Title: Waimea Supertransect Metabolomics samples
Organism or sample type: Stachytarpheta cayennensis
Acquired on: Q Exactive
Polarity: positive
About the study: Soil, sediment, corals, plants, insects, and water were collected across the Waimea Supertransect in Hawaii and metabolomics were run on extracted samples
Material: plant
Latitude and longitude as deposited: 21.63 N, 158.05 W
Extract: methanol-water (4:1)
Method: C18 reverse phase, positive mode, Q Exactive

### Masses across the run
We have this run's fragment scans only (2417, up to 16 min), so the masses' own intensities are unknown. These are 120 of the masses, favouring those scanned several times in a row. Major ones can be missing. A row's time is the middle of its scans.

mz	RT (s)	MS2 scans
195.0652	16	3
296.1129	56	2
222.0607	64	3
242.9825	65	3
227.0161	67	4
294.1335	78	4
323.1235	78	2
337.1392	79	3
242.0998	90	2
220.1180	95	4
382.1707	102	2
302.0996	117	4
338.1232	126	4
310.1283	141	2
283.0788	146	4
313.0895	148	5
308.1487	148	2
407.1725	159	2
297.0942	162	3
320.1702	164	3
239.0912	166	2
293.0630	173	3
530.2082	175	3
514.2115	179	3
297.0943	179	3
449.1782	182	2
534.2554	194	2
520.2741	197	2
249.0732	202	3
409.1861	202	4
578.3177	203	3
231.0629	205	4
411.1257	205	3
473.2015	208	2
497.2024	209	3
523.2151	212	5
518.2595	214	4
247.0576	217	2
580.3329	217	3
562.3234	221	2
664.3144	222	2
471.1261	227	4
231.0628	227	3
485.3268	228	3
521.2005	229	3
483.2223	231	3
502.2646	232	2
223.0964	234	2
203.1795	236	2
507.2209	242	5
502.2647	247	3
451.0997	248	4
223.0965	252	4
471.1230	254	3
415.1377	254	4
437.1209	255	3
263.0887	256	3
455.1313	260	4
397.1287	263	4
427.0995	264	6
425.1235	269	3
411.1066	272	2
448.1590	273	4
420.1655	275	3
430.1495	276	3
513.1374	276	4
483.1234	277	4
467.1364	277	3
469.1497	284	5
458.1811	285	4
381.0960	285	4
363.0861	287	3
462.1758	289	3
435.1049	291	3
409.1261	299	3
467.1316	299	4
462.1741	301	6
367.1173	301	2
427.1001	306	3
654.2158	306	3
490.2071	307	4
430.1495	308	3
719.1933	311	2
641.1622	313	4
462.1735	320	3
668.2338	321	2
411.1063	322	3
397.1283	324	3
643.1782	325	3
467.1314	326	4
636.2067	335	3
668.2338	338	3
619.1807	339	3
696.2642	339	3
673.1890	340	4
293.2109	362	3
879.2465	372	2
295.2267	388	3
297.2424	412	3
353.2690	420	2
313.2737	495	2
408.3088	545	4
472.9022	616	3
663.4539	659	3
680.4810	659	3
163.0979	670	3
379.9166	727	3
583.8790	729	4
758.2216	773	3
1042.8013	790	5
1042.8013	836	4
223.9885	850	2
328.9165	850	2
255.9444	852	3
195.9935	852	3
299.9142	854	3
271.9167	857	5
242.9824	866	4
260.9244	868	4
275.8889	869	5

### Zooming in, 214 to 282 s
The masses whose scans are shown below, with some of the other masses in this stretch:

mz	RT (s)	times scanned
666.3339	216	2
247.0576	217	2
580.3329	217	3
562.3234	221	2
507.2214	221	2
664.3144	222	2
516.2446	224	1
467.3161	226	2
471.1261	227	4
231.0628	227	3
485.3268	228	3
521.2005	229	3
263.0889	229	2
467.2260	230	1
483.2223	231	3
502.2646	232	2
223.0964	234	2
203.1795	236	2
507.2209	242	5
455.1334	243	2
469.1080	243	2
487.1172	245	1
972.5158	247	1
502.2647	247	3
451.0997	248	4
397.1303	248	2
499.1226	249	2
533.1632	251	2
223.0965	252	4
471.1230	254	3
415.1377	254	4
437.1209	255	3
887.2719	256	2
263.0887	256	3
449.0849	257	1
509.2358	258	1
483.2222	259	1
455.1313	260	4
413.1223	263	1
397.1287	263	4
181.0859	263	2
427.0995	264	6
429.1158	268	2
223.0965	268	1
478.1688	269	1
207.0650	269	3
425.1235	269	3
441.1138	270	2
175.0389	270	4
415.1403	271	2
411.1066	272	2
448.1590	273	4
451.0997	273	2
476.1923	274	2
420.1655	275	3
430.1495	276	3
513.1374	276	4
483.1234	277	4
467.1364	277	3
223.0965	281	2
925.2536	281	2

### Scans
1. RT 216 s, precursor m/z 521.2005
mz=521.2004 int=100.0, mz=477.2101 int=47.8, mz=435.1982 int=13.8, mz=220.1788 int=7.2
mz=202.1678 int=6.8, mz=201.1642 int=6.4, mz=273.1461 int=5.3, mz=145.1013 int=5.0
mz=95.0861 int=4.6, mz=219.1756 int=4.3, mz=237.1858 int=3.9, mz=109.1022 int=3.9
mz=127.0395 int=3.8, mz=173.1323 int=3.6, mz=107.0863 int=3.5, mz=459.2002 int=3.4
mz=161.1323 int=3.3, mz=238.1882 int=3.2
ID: Ion formula probably C24H34NaO11+. A better scan would help confirm this.
Assigned peaks:
95.0861 C7H11+
107.0863 C8H11+
109.1022 C8H13+
127.0395 C6H7O3+
145.1013 C11H13+
161.1323 C12H17+
173.1323 C13H17+
201.1642 C15H21+
219.1756 C15H23O+
237.1858 C15H25O2+
273.1461 C15H22NaO3+
459.2002 C23H32NaO8+
477.2101 C23H34NaO9+
521.2004 C24H34NaO11+ precursor

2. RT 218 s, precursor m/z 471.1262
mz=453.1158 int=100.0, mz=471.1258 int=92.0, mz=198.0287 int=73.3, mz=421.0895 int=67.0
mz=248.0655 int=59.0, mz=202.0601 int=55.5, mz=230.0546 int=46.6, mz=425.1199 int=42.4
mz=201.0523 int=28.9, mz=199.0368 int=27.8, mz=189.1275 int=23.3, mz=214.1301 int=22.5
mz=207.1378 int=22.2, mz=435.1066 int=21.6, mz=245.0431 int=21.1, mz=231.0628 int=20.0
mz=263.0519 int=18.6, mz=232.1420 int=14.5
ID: C22H24NaO10+; most likely C22H24O10 as [M+Na]+. No structure assigned.
Assigned peaks:
189.1275 C13H17O+
198.0287 C10H7NaO3+•
199.0368 C10H8NaO3+
201.0523 C10H10NaO3+
202.0601 C10H11NaO3+•
207.1378 C13H19O2+
230.0546 C11H11NaO4+•
231.0628 C11H12NaO4+
245.0431 C11H10NaO5+
248.0655 C11H13NaO5+•
453.1158 C22H22NaO9+
471.1258 C22H24NaO10+ precursor

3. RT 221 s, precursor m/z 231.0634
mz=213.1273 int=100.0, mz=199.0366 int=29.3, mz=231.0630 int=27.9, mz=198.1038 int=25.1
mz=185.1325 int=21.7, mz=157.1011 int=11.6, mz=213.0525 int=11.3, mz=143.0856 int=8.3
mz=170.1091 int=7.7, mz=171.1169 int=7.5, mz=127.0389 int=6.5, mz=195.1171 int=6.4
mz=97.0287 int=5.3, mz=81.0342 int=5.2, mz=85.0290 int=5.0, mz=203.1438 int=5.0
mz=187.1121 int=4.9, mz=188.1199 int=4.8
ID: C11H12NaO4+; most likely C11H12O4 as [M+Na]+. No structure assigned. Some main peaks are unassigned, so the spectrum may be mixed.

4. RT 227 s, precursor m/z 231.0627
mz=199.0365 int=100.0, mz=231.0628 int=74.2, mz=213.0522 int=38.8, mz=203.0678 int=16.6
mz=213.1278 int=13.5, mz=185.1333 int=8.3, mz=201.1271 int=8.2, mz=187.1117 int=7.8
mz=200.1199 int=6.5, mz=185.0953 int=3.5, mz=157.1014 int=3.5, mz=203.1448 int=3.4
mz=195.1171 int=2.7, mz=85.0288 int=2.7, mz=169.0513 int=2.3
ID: C11H12NaO4+; most likely C11H12O4 as [M+Na]+. No structure assigned. A better scan would help confirm this.
Assigned peaks:
199.0365 C10H8NaO3+
203.0678 C10H12NaO3+
213.0522 C11H10NaO3+
231.0628 C11H12NaO4+ precursor

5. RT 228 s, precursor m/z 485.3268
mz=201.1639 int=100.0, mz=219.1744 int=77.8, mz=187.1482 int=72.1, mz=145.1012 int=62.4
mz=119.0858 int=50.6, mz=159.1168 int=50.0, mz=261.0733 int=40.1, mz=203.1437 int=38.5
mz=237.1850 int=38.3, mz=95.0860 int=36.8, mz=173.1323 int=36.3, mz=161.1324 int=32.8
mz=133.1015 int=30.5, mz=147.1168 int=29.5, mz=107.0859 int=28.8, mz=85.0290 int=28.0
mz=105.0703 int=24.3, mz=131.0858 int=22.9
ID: C30H45O5+; most likely C30H44O5 as [M+H]+. No structure assigned. Class: Prenol lipids.
Assigned peaks:
85.0290 C4H5O2+
95.0860 C7H11+
105.0703 C8H9+
107.0859 C8H11+
119.0858 C9H11+
131.0858 C10H11+
133.1015 C10H13+
145.1012 C11H13+
147.1168 C11H15+
159.1168 C12H15+
161.1324 C12H17+
173.1323 C13H17+
187.1482 C14H19+
201.1639 C15H21+
203.1437 C14H19O+
219.1744 C15H23O+
237.1850 C15H25O2+

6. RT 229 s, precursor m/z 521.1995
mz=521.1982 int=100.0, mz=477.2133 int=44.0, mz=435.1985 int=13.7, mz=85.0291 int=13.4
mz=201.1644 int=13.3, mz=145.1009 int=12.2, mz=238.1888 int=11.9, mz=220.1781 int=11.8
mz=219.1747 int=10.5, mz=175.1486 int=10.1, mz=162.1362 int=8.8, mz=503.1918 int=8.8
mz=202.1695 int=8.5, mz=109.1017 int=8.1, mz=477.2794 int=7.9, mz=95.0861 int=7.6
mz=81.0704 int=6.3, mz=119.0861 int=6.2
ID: Ion formula probably C24H34NaO11+. Another ion of the same compound would help confirm this.
Assigned peaks:
81.0704 C6H9+
85.0291 C4H5O2+
95.0861 C7H11+
109.1017 C8H13+
119.0861 C9H11+
145.1009 C11H13+
175.1486 C13H19+
201.1644 C15H21+
219.1747 C15H23O+
435.1985 C21H32NaO8+
521.1982 C24H34NaO11+ precursor

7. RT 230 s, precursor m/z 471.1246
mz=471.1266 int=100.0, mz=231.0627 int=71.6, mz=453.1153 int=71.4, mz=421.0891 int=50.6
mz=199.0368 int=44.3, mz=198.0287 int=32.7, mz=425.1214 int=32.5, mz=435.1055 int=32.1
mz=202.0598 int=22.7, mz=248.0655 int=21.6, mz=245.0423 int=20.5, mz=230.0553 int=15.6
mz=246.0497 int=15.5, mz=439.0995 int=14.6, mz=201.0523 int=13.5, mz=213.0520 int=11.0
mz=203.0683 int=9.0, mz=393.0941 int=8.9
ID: Ion formula probably C22H24NaO10+.
Assigned peaks:
198.0287 C10H7NaO3+•
199.0368 C10H8NaO3+
201.0523 C10H10NaO3+
202.0598 C10H11NaO3+•
203.0683 C10H12NaO3+
213.0520 C11H10NaO3+
230.0553 C11H11NaO4+•
231.0627 C11H12NaO4+
245.0423 C11H10NaO5+
246.0497 C11H11NaO5+•
248.0655 C11H13NaO5+•
393.0941 C20H18NaO7+
425.1214 C21H22NaO8+
453.1153 C22H22NaO9+
471.1266 C22H24NaO10+ precursor

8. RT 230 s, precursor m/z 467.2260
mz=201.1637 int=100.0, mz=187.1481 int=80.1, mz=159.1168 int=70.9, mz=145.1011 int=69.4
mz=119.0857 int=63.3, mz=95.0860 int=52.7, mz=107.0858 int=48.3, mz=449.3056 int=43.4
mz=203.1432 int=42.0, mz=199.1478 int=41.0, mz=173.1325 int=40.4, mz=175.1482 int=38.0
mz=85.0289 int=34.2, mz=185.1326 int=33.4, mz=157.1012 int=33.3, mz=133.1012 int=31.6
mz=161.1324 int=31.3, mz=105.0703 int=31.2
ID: The ion is C24H35O9+. A better scan would help confirm this.
Assigned peaks:
85.0289 C4H5O2+
95.0860 C7H11+
105.0703 C8H9+
107.0858 C8H11+
119.0857 C9H11+
133.1012 C10H13+
145.1011 C11H13+
157.1012 C12H13+
159.1168 C12H15+
161.1324 C12H17+
173.1325 C13H17+
175.1482 C13H19+
185.1326 C14H17+
187.1481 C14H19+
199.1478 C15H19+
201.1637 C15H21+
203.1432 C14H19O+

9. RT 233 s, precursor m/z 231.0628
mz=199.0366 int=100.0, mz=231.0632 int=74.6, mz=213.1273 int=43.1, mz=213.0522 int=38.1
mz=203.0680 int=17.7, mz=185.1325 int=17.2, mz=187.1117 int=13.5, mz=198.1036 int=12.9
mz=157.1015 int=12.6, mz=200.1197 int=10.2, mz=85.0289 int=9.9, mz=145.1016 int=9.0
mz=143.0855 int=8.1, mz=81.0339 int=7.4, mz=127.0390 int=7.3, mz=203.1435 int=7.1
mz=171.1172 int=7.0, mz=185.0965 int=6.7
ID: C11H12NaO4+; most likely C11H12O4 as [M+Na]+. No structure assigned. A better scan would help confirm this.
Assigned peaks:
81.0339 C5H5O+
85.0289 C4H5O2+
127.0390 C6H7O3+
199.0366 C10H8NaO3+
203.0680 C10H12NaO3+
213.0522 C11H10NaO3+
231.0632 C11H12NaO4+ precursor

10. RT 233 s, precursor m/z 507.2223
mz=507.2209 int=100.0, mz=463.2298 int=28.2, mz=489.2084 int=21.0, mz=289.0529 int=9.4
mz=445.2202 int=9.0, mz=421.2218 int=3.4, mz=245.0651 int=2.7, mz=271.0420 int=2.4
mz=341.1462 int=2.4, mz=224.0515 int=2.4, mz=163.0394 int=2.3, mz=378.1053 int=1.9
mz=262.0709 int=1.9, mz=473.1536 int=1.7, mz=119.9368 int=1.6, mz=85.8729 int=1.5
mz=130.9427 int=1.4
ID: C24H36NaO10+; most likely C24H36O10 as [M+Na]+. No structure assigned.

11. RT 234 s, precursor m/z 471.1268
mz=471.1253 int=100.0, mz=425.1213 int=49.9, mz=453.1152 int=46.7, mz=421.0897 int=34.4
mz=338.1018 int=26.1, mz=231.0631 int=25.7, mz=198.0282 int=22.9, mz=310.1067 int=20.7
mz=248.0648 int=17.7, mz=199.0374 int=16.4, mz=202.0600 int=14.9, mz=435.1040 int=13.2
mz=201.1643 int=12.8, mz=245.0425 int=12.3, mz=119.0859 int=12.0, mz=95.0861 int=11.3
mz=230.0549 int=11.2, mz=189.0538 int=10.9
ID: Ion formula probably C22H24NaO10+.
Assigned peaks:
95.0861 C7H11+
119.0859 C9H11+
198.0282 C10H7NaO3+•
199.0374 C10H8NaO3+
201.1643 C15H21+
202.0600 C10H11NaO3+•
230.0549 C11H11NaO4+•
231.0631 C11H12NaO4+
245.0425 C11H10NaO5+
425.1213 C21H22NaO8+
453.1152 C22H22NaO9+
471.1253 C22H24NaO10+ precursor

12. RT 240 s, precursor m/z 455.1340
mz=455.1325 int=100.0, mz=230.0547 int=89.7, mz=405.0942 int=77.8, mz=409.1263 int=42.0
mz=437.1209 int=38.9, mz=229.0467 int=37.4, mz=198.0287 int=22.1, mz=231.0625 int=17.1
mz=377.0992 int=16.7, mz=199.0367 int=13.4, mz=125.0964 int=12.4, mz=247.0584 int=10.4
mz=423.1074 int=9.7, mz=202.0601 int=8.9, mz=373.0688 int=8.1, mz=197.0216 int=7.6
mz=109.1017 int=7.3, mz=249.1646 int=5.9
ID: Ion formula probably C24H23O9+. Possibly formed in the source.

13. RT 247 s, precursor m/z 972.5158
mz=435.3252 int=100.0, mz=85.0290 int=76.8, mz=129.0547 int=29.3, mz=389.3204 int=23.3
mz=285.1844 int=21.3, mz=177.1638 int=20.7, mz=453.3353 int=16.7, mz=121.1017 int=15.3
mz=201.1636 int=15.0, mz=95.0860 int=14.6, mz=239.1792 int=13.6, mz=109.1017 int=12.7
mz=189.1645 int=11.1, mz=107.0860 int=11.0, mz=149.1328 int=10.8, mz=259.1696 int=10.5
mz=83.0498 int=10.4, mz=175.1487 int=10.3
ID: C48H78NO19+; most likely C48H74O19 as [M+NH4]+. No structure assigned.
Assigned peaks:
83.0498 C5H7O+
85.0290 C4H5O2+
95.0860 C7H11+
107.0860 C8H11+
109.1017 C8H13+
121.1017 C9H13+
129.0547 C6H9O3+
149.1328 C11H17+
175.1487 C13H19+
177.1638 C13H21+
189.1645 C14H21+
201.1636 C15H21+
239.1792 C18H23+
259.1696 C17H23O2+
389.3204 C29H41+
Chance of each structure for C48H74O19 [M+NH4]+:
CC1OC(OC2C(OC3C(OC4CCC5(C)C(CCC6(C)C5CC=C5C7CC8(C)CC(OC8=O)C7(C)CCC56C)C4(C)CO)OC(C(=O)O)C(O)C3O)OC(CO)C(O)C2O)C(O)C(O)C1O 32%
Dumortierinoside A, CC1OC(OC2C(OC3C(OC4CCC5(C)C(CCC6(C)C5CC=C5C7CC(C)(C)CC(O)C78CC(OC8=O)C56C)C4(C)C)OC(C(=O)O)C(O)C3O)OC(CO)C(O)C2O)C(O)C(O)C1O 6%
CC1OC(OC2C(OC3C(OC4CCC5(C)C(CCC6(C)C5CC=C5C7CC(C)(C(=O)O)CC(=O)C7(C)CCC56C)C4(C)C)OC(C(=O)O)C(O)C3O)OC(CO)C(O)C2O)C(O)C(O)C1O 6%
not listed 56%

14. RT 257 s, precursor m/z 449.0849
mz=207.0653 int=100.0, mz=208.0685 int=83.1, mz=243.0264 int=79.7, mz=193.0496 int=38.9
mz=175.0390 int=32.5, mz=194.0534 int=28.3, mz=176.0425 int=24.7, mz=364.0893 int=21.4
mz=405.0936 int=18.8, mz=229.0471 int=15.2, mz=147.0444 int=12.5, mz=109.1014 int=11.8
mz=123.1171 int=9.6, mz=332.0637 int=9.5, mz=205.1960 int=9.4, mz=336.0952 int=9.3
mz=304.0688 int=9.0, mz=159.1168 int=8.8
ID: Fragments with one fitting formula: 159.1168 C12H15+, 123.1171 C9H15+, 109.1014 C8H13+. No confident formula. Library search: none.

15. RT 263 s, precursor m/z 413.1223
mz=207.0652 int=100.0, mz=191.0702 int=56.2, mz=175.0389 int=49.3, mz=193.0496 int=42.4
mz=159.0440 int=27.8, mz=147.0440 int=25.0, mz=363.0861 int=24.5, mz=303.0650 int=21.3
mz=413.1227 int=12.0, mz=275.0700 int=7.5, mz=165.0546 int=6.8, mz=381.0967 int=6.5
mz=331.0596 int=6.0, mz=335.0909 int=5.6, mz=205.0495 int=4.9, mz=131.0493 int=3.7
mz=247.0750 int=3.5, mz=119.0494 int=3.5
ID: The ion is C22H21O8+.
Assigned peaks:
147.0440 C9H7O2+
159.0440 C10H7O2+
165.0546 C9H9O3+
175.0389 C10H7O3+
191.0702 C11H11O3+
193.0496 C10H9O4+
205.0495 C11H9O4+
207.0652 C11H11O4+
275.0700 C18H11O3+
303.0650 C19H11O4+
363.0861 C21H15O6+
381.0967 C21H17O7+
413.1227 C22H21O8+ precursor

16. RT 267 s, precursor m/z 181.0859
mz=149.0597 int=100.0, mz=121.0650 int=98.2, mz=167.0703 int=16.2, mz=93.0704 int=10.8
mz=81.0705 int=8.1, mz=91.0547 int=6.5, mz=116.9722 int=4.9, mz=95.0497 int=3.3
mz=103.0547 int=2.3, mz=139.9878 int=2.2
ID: The ion is C10H13O3+.
Assigned peaks:
81.0705 C6H9+
91.0547 C7H7+
93.0704 C7H9+
121.0650 C8H9O+
149.0597 C9H9O2+
167.0703 C9H11O3+

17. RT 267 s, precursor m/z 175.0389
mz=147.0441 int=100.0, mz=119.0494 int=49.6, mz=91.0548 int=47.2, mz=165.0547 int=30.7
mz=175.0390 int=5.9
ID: The ion is C10H7O3+.
Assigned peaks:
91.0548 C7H7+
119.0494 C8H7O+
147.0441 C9H7O2+
175.0390 C10H7O3+ precursor

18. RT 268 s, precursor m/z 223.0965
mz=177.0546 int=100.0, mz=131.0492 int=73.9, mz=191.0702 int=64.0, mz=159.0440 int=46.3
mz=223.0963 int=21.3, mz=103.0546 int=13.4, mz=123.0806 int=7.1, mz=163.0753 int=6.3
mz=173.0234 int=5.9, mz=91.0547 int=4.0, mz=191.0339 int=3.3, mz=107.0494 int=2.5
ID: The ion is C12H15O4+.
Assigned peaks:
91.0547 C7H7+
103.0546 C8H7+
123.0806 C8H11O+
131.0492 C9H7O+
159.0440 C10H7O2+
163.0753 C10H11O2+
177.0546 C10H9O3+
191.0702 C11H11O3+
223.0963 C12H15O4+ precursor

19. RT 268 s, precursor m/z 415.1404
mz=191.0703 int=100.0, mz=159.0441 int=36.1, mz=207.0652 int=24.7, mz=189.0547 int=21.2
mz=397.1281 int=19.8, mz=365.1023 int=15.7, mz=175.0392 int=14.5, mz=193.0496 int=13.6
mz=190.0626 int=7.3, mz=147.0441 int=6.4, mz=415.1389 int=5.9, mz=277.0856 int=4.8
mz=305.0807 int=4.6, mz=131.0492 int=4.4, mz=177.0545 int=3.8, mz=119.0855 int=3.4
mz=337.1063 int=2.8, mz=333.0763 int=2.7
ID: The ion is C22H23O8+.
Assigned peaks:
131.0492 C9H7O+
147.0441 C9H7O2+
159.0441 C10H7O2+
175.0392 C10H7O3+
189.0547 C11H9O3+
191.0703 C11H11O3+
193.0496 C10H9O4+
207.0652 C11H11O4+
277.0856 C18H13O3+
305.0807 C19H13O4+
365.1023 C21H17O6+
397.1281 C22H21O7+
415.1389 C22H23O8+ precursor

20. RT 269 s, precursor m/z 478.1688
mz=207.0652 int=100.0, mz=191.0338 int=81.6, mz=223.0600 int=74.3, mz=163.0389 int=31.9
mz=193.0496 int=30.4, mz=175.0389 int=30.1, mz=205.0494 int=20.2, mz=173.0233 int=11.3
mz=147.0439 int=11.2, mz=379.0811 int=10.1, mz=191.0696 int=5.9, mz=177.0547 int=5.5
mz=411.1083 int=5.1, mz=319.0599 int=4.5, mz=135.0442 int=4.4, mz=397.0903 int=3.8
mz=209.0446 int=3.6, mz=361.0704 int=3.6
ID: C23H28NO10+; most likely C23H24O10 as [M+NH4]+. No structure assigned.
Assigned peaks:
135.0442 C8H7O2+
147.0439 C9H7O2+
163.0389 C9H7O3+
175.0389 C10H7O3+
177.0547 C10H9O3+
191.0338 C10H7O4+
193.0496 C10H9O4+
205.0494 C11H9O4+
207.0652 C11H11O4+
223.0600 C11H11O5+
379.0811 C21H15O7+
411.1083 C22H19O8+

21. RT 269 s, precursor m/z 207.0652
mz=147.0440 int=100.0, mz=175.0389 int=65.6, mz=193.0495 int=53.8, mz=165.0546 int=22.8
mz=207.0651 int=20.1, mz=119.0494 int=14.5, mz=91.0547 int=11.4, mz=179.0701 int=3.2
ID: The ion is C11H11O4+.
Assigned peaks:
91.0547 C7H7+
119.0494 C8H7O+
147.0440 C9H7O2+
165.0546 C9H9O3+
175.0389 C10H7O3+
193.0495 C10H9O4+
207.0651 C11H11O4+ precursor

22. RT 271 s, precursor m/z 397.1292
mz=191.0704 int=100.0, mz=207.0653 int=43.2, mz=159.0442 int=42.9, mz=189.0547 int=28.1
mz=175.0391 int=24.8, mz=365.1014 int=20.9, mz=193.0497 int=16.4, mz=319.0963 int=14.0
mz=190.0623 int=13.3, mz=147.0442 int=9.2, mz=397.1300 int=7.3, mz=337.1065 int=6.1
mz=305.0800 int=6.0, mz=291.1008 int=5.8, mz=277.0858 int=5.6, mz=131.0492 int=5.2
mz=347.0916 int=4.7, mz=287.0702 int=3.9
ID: The ion is C22H21O7+.
Assigned peaks:
131.0492 C9H7O+
147.0442 C9H7O2+
159.0442 C10H7O2+
175.0391 C10H7O3+
189.0547 C11H9O3+
190.0623 C11H10O3+•
191.0704 C11H11O3+
193.0497 C10H9O4+
207.0653 C11H11O4+
277.0858 C18H13O3+
319.0963 C20H15O4+
347.0916 C21H15O5+
397.1300 C22H21O7+ precursor
Chance of each structure for C22H20O7 [M+H]+:
Preussomerin YT2, COC1CCC23Oc4cccc5c4C(Oc4ccc(O)c1c42)(O3)C(OC)CC5=O 13%
COC(=O)C1=COC2OC3C(=Cc4ccc(C)c(OC)c4)C(=O)OC34C=CC1C24 3%
not listed 84%

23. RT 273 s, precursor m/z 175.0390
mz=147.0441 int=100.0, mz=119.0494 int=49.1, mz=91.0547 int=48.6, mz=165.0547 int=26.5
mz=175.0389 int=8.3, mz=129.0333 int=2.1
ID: The ion is C10H7O3+.
Assigned peaks:
91.0547 C7H7+
119.0494 C8H7O+
147.0441 C9H7O2+
175.0389 C10H7O3+ precursor

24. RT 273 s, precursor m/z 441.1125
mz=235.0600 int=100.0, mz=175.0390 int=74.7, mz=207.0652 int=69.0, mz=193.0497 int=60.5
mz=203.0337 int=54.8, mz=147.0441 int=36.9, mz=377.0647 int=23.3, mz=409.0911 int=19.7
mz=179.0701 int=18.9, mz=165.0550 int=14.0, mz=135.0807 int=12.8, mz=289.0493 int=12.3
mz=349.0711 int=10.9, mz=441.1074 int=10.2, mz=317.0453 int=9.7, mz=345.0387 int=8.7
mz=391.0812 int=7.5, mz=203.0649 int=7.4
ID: Likely metal adduct ion.

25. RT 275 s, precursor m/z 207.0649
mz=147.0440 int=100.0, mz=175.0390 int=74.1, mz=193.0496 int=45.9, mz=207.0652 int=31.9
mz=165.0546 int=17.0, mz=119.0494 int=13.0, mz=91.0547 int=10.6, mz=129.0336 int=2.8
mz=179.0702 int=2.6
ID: The ion is C11H11O4+.
Assigned peaks:
91.0547 C7H7+
119.0494 C8H7O+
147.0440 C9H7O2+
165.0546 C9H9O3+
175.0390 C10H7O3+
193.0496 C10H9O4+
207.0652 C11H11O4+ precursor

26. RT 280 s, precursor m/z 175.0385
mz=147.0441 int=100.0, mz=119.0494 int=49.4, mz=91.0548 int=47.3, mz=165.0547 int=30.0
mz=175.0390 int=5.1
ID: The ion is C10H7O3+.
Assigned peaks:
91.0548 C7H7+
119.0494 C8H7O+
147.0441 C9H7O2+
175.0390 C10H7O3+ precursor

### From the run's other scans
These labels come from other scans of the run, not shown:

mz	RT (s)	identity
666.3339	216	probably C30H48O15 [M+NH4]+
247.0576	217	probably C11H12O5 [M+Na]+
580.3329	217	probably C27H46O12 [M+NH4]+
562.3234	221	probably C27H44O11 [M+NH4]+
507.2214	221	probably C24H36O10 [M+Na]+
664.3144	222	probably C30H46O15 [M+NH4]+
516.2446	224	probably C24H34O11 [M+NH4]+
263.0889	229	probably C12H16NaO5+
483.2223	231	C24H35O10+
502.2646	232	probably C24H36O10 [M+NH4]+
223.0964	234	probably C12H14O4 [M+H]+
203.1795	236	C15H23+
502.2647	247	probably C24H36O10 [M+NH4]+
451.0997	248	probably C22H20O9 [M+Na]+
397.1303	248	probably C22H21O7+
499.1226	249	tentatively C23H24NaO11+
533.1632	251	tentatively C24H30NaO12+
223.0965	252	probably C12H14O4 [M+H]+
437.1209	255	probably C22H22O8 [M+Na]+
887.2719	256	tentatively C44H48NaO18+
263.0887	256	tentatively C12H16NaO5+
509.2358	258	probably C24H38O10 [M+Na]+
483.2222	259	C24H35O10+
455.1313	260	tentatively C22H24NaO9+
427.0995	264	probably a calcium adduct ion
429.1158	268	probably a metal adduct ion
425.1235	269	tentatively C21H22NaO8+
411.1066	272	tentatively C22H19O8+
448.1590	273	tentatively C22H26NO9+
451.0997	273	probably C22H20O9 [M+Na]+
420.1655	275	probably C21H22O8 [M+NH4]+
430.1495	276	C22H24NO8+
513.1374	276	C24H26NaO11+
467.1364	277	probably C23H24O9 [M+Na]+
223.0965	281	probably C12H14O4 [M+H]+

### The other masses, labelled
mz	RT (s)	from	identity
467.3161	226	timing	probably [M+H-H2O]+ of the molecule that gives 485.3268 (C30H44O5)
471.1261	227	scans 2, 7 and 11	probably C22H24O10 [M+Na]+
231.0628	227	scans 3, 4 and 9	probably C11H12O4 [M+Na]+ (the spectrum may be mixed)
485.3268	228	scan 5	probably C30H44O5 [M+H]+
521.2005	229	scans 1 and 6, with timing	probably [M+Na]+ of the molecule that gives 516.2446 (C24H34O11)
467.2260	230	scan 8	probably C24H35O9+
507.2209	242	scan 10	probably C24H36O10 [M+Na]+
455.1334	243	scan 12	tentatively C24H23O9+
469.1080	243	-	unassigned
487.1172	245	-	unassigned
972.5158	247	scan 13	probably C48H74O19 [M+NH4]+
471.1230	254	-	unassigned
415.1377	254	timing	probably [M+H]+ of the molecule that gives 437.1209 (C22H22O8)
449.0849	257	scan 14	unassigned
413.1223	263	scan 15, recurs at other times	C22H21O8+ (perhaps background, or a peak's tail)
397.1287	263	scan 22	C22H21O7+
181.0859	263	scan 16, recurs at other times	C10H13O3+ (perhaps background, or a peak's tail)
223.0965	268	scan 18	C12H15O4+
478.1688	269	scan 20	probably C23H24O10 [M+NH4]+
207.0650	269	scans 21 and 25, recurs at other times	C11H11O4+ (perhaps background, or a peak's tail)
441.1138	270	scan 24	probably a metal adduct ion
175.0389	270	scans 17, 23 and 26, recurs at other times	C10H7O3+ (perhaps background, or a peak's tail)
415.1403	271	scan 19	C22H23O8+
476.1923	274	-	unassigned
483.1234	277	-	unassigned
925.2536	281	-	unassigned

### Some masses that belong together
- At 224 s, 2 masses probably come from one molecule, C24H34O11: 516.2446 [M+NH4]+ and 521.2005 [M+Na]+.
- At 228 s, 2 masses probably come from one molecule, C30H44O5: 485.3268 [M+H]+ and 467.3161 [M+H-H2O]+.
- At 255 s, 2 masses probably come from one molecule, C22H22O8: 437.1209 [M+Na]+ and 415.1377 [M+H]+.